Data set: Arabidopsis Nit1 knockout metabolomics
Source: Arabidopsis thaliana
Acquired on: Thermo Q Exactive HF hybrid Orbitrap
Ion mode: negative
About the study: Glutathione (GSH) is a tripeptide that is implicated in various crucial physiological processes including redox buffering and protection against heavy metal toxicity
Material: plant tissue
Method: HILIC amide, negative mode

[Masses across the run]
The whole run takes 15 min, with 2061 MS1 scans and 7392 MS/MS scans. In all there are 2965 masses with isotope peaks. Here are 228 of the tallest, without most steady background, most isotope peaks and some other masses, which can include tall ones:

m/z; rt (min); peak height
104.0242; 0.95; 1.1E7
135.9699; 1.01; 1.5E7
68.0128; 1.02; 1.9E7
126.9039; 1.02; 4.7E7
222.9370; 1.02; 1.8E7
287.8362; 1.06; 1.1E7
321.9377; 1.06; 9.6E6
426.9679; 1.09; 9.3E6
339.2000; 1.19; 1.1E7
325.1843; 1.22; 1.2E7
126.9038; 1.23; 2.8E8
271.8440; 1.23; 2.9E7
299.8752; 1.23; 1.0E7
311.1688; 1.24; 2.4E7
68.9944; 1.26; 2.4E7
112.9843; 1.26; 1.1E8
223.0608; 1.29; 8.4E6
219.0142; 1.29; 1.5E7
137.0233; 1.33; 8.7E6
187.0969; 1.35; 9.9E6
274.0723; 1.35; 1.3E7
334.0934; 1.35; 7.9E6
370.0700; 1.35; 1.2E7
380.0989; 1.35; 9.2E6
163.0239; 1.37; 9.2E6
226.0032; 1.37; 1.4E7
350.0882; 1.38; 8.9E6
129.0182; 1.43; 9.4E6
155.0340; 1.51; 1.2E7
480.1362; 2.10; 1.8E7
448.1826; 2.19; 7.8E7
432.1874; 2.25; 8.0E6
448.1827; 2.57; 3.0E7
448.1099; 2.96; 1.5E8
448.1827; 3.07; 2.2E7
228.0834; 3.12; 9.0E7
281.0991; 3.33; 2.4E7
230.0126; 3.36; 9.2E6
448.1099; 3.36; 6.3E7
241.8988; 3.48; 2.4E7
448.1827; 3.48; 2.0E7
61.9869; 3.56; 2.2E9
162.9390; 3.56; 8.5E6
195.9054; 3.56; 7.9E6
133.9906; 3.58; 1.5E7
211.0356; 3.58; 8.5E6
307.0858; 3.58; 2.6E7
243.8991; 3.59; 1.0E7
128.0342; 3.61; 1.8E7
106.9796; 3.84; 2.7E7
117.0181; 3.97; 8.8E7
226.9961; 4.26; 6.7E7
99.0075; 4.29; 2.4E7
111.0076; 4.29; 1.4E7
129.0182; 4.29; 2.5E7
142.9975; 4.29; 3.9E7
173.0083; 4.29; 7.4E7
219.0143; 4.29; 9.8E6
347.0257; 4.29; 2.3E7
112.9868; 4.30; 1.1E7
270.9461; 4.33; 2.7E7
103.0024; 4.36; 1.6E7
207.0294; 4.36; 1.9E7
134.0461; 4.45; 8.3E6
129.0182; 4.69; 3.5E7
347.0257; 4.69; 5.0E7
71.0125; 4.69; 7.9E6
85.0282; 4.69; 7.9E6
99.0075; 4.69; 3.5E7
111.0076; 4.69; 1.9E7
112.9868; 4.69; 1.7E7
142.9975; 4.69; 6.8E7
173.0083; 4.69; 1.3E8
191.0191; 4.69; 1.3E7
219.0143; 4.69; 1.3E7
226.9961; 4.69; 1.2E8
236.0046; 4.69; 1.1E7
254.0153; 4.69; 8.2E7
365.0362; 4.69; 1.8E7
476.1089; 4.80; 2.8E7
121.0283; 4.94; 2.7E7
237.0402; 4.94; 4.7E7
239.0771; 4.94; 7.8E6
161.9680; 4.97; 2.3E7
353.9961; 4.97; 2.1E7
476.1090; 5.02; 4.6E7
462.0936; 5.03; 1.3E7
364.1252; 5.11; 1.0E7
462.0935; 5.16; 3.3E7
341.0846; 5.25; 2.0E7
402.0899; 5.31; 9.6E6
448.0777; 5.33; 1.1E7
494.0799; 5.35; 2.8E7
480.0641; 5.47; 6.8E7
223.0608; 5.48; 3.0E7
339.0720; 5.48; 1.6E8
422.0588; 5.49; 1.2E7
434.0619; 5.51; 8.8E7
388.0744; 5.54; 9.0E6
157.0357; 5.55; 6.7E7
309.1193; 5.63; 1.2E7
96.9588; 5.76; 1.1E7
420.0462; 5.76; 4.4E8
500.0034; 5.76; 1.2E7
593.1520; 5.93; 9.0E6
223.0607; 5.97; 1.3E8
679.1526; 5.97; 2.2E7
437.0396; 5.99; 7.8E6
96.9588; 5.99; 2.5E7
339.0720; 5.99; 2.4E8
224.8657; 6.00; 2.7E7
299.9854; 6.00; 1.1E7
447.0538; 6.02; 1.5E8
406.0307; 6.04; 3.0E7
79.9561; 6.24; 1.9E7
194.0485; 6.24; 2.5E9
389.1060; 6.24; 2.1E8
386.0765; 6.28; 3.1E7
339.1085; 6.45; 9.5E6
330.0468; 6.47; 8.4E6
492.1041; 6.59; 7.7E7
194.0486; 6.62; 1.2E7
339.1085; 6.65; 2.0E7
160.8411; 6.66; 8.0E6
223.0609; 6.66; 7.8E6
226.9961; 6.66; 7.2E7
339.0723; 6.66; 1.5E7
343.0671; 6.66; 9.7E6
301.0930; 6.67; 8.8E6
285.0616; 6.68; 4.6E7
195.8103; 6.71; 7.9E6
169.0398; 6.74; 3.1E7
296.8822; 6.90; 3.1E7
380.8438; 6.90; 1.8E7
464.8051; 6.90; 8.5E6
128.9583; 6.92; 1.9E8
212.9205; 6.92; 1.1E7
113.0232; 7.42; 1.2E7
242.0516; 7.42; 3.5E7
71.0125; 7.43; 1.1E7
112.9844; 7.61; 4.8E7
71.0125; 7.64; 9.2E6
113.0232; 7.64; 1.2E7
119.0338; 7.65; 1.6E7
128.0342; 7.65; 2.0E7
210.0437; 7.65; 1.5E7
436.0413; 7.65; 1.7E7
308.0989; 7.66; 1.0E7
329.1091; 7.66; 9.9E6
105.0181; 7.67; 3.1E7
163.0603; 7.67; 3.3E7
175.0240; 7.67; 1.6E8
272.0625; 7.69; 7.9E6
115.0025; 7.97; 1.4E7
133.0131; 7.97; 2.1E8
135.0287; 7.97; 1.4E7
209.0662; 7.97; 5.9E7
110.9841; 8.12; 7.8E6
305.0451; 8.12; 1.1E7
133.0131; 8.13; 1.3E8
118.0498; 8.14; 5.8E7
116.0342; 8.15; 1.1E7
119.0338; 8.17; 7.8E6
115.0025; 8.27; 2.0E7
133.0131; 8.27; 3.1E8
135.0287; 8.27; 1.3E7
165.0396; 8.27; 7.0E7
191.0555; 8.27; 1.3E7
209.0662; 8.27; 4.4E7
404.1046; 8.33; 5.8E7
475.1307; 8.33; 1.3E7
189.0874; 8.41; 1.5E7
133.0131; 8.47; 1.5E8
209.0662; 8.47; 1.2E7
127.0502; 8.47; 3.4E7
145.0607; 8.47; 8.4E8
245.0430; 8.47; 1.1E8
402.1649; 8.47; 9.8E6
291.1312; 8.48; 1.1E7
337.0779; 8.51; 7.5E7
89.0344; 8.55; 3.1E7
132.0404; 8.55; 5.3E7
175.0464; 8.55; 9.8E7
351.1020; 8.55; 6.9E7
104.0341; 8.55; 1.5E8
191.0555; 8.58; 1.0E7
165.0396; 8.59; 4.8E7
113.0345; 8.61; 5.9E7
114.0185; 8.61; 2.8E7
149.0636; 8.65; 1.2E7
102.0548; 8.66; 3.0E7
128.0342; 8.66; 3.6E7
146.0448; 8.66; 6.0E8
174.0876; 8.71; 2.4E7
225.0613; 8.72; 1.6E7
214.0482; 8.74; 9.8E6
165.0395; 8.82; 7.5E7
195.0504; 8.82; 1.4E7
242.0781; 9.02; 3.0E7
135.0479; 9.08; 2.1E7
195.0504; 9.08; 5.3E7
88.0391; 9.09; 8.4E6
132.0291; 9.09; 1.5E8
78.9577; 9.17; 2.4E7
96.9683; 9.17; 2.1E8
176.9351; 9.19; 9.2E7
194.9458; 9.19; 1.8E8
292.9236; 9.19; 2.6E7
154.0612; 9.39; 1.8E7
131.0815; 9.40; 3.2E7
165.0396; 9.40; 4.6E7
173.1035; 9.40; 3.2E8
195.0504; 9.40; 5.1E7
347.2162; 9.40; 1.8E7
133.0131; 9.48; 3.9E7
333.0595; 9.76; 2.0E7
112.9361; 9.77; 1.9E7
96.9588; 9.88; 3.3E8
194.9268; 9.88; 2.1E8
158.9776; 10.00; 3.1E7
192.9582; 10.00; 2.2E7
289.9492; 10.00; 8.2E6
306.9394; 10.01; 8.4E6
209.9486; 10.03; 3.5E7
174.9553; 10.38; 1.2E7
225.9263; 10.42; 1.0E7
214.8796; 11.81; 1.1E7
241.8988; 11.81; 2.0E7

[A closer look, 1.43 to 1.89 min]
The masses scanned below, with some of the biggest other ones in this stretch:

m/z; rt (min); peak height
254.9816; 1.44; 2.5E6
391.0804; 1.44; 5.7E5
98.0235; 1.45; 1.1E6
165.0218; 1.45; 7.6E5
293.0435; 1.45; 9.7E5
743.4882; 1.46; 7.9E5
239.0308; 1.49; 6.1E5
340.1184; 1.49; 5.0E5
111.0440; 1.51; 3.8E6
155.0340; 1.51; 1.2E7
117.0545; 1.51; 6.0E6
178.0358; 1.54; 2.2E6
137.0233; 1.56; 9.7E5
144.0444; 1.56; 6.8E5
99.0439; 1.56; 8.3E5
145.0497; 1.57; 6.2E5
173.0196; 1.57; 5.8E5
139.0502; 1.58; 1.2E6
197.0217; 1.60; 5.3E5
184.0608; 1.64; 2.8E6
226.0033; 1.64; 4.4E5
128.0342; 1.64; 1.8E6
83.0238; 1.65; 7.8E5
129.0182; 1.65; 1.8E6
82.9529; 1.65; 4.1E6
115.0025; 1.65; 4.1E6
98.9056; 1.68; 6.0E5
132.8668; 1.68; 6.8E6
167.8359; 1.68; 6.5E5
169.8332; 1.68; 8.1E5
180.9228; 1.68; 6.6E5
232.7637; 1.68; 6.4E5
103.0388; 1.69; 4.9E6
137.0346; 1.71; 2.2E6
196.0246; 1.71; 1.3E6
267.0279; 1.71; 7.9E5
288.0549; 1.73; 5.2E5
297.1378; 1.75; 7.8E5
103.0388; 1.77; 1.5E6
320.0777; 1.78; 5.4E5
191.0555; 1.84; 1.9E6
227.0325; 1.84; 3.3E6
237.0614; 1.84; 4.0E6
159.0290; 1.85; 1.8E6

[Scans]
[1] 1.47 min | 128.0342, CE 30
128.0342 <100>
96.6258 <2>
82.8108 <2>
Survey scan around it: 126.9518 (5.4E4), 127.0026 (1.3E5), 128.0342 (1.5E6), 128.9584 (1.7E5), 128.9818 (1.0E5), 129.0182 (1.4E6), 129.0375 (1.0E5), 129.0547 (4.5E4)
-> Ion formula C5H6NO3-; adduct and structure open. A better scan would help confirm this.

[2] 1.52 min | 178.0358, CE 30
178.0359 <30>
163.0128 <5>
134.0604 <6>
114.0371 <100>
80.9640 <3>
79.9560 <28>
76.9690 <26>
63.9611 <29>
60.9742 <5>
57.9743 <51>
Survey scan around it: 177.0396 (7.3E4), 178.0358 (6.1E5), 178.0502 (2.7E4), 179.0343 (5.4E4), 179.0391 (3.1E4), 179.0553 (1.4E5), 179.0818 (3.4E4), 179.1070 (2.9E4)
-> Reads as inorganic or metal-containing ion.

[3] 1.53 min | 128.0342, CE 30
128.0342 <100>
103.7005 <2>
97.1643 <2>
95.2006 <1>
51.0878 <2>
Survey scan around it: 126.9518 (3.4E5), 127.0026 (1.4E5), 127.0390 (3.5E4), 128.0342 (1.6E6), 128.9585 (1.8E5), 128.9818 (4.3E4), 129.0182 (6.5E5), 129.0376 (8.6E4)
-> Ion formula C5H6NO3-; adduct and structure open. A better scan would help confirm this.

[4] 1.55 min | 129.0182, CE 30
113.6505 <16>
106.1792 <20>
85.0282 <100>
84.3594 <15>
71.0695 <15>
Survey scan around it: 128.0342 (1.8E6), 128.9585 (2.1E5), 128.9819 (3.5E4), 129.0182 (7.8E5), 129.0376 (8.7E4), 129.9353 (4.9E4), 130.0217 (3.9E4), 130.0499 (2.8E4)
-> Neutral losses: CO2 to 85.0282. Ion formula C5H5O4-; adduct and structure open. A better scan would help confirm this.

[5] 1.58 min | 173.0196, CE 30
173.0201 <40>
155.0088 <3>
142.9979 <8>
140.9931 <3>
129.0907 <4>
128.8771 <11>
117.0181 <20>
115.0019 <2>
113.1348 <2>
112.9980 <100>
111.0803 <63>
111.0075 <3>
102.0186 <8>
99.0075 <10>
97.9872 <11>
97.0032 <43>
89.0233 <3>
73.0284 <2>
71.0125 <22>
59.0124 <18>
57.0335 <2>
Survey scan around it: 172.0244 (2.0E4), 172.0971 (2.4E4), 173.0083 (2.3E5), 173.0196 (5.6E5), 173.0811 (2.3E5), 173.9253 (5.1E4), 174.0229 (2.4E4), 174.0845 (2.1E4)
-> Neutral losses: C2H4O2 to 112.9980, C2H5NO2 to 97.9872. Low-mass fragments fit 142.9979 C5H3O5-, 102.0186 C3H4NO3-, 71.0125 C3H3O2-, 59.0124 C2H3O2-. Formula: undetermined. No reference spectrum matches.

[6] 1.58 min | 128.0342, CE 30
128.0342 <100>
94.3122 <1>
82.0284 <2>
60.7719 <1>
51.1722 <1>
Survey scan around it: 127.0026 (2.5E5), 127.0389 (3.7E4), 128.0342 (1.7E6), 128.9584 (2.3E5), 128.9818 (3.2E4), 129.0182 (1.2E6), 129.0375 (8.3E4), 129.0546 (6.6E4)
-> Neutral losses: CH2O2 to 82.0284. Ion formula C5H6NO3-; adduct and structure open. A better scan would help confirm this.

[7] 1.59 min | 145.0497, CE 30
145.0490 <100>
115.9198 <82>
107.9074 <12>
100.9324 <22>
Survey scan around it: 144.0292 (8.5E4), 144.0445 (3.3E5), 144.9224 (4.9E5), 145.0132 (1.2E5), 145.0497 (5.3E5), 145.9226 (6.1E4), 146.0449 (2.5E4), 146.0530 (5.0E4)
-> Tentative composition C6H9O4-. Much of the strong signal is not assigned to this ion. The spectrum may be mixed.

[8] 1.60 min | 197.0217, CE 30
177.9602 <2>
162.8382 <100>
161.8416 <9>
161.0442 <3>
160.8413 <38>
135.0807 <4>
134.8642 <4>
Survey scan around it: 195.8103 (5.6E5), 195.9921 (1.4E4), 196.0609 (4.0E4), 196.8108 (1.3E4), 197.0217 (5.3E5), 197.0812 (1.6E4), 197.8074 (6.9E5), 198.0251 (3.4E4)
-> Reads as inorganic or metal-containing ion.

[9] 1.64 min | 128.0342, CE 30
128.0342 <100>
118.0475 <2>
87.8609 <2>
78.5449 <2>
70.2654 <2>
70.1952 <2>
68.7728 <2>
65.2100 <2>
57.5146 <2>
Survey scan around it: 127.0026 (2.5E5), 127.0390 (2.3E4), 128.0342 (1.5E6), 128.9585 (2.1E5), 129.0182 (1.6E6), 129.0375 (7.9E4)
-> Tentative composition C5H6NO3-. A better scan would help confirm this.

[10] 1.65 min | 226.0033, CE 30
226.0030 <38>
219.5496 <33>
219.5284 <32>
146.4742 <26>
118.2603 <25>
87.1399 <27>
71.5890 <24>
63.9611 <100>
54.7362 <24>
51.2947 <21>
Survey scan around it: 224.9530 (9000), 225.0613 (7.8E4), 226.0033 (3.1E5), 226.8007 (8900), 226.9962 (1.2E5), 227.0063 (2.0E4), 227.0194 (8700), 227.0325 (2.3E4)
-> Reads as inorganic or metal-containing ion. A better scan would help confirm this.

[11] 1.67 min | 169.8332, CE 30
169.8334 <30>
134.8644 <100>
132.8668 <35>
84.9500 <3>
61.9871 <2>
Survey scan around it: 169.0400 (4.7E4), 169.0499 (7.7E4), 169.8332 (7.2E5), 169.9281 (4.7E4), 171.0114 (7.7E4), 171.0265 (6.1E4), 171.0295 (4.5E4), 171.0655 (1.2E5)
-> Reads as inorganic or metal-containing ion.

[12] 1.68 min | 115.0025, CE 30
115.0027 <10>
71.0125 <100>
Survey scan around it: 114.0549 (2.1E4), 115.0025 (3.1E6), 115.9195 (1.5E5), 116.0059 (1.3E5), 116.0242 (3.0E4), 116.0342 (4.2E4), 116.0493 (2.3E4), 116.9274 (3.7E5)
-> Neutral losses: CO2 to 71.0125. Likely formula C4H4O4 ([M-H]-, ion C4H3O4-). A better scan would help confirm this.
Chance of each structure for C4H4O4 [M-H]-: Fumaric acid, O=C(O)C=CC(=O)O: 0.33; not listed: 0.67

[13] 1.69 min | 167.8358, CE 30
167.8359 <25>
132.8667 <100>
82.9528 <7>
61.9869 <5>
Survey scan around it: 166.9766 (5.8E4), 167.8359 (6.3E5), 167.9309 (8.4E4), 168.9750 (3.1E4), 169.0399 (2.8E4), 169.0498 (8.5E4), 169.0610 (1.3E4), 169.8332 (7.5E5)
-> Reads as inorganic or metal-containing ion.

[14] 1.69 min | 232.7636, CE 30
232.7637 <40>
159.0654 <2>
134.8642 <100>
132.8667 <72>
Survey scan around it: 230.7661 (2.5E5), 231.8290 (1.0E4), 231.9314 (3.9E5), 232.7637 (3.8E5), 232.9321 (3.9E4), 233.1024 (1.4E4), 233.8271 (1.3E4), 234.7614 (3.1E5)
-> Reads as inorganic or metal-containing ion. A better scan would help confirm this.

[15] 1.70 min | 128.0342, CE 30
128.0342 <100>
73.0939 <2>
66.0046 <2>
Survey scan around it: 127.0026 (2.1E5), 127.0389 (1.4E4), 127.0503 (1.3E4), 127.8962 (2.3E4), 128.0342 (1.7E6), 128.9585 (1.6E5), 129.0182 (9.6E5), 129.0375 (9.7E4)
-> Tentative composition C5H6NO3-. A better scan would help confirm this.

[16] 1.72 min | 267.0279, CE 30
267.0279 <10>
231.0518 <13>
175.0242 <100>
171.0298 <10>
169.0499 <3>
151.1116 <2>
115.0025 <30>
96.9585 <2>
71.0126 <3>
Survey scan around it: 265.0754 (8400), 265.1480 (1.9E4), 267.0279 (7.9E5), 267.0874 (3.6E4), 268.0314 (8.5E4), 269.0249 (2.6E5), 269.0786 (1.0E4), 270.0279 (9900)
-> Low-mass fragments fit 115.0025 C4H3O4-. Formula candidates: C10H8ClN4O3- 0.15. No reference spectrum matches.

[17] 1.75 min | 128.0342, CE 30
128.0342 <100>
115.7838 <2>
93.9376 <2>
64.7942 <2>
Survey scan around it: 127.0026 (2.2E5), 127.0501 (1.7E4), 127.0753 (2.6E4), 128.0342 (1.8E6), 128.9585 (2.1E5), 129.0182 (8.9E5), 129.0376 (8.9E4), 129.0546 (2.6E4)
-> Tentative composition C5H6NO3-. A better scan would help confirm this.

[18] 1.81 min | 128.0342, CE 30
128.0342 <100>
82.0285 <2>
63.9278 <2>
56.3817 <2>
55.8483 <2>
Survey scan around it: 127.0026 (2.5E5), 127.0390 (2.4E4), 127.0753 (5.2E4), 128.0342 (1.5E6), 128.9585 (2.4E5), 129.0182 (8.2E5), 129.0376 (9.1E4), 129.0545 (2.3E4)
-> Neutral losses: CH2O2 to 82.0285. Ion formula C5H6NO3-; adduct and structure open. A better scan would help confirm this.

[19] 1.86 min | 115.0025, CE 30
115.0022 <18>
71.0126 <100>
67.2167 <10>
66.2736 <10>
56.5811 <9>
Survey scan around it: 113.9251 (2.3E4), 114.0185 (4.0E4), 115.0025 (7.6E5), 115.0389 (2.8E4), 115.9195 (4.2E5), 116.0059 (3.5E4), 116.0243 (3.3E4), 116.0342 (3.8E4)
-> Neutral losses: CO2 to 71.0126. Tentatively Fumaric acid, O=C(O)C=CC(=O)O (C4H4O4, [M-H]-). A better scan would help confirm this.
Chance of each structure for C4H4O4 [M-H]-: Fumaric acid, O=C(O)C=CC(=O)O: 0.62; not listed: 0.38

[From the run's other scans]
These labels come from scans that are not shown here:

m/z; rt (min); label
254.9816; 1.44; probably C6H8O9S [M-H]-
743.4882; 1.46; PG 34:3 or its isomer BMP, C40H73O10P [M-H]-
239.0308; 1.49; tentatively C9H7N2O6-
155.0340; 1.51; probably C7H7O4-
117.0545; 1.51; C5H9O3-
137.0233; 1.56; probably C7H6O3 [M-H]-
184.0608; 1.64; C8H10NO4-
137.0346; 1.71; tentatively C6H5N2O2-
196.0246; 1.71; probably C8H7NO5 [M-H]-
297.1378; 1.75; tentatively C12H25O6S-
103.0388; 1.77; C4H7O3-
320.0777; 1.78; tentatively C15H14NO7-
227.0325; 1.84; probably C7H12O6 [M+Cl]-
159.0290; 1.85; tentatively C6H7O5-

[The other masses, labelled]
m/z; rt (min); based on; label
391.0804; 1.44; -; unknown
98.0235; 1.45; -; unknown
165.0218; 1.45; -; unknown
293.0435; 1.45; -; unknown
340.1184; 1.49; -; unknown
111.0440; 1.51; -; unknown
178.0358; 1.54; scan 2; probably an inorganic or metal-containing ion
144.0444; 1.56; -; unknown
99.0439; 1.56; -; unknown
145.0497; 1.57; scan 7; tentatively C6H9O4- (the spectrum may be mixed)
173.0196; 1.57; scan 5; unknown
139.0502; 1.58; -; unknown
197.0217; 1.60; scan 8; probably an inorganic or metal-containing ion
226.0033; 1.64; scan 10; probably an inorganic or metal-containing ion
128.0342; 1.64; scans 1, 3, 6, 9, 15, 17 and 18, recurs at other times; probably C5H6NO3- (perhaps background, or a peak's tail)
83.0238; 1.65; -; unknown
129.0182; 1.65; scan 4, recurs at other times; probably C5H5O4- (perhaps background, or a peak's tail)
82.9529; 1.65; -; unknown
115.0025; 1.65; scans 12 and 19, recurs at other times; tentatively Fumaric acid, C4H4O4 [M-H]- (perhaps background, or a peak's tail)
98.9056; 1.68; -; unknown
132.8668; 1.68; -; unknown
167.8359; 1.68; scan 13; probably an inorganic or metal-containing ion
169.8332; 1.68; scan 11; probably an inorganic or metal-containing ion
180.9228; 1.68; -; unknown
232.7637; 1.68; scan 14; probably an inorganic or metal-containing ion
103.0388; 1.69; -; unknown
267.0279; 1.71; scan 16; unknown
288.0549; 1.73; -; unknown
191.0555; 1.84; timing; probably [M-H]- of the molecule that gives 227.0325 (C7H12O6)
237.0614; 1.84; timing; probably [M+HCOO]- of the molecule that gives 227.0325 (C7H12O6)

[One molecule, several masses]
- At 1.84 min, 3 masses probably come from one molecule, C7H12O6: 227.0325 [M+Cl]-, 191.0555 [M-H]- and 237.0614 [M+HCOO]-.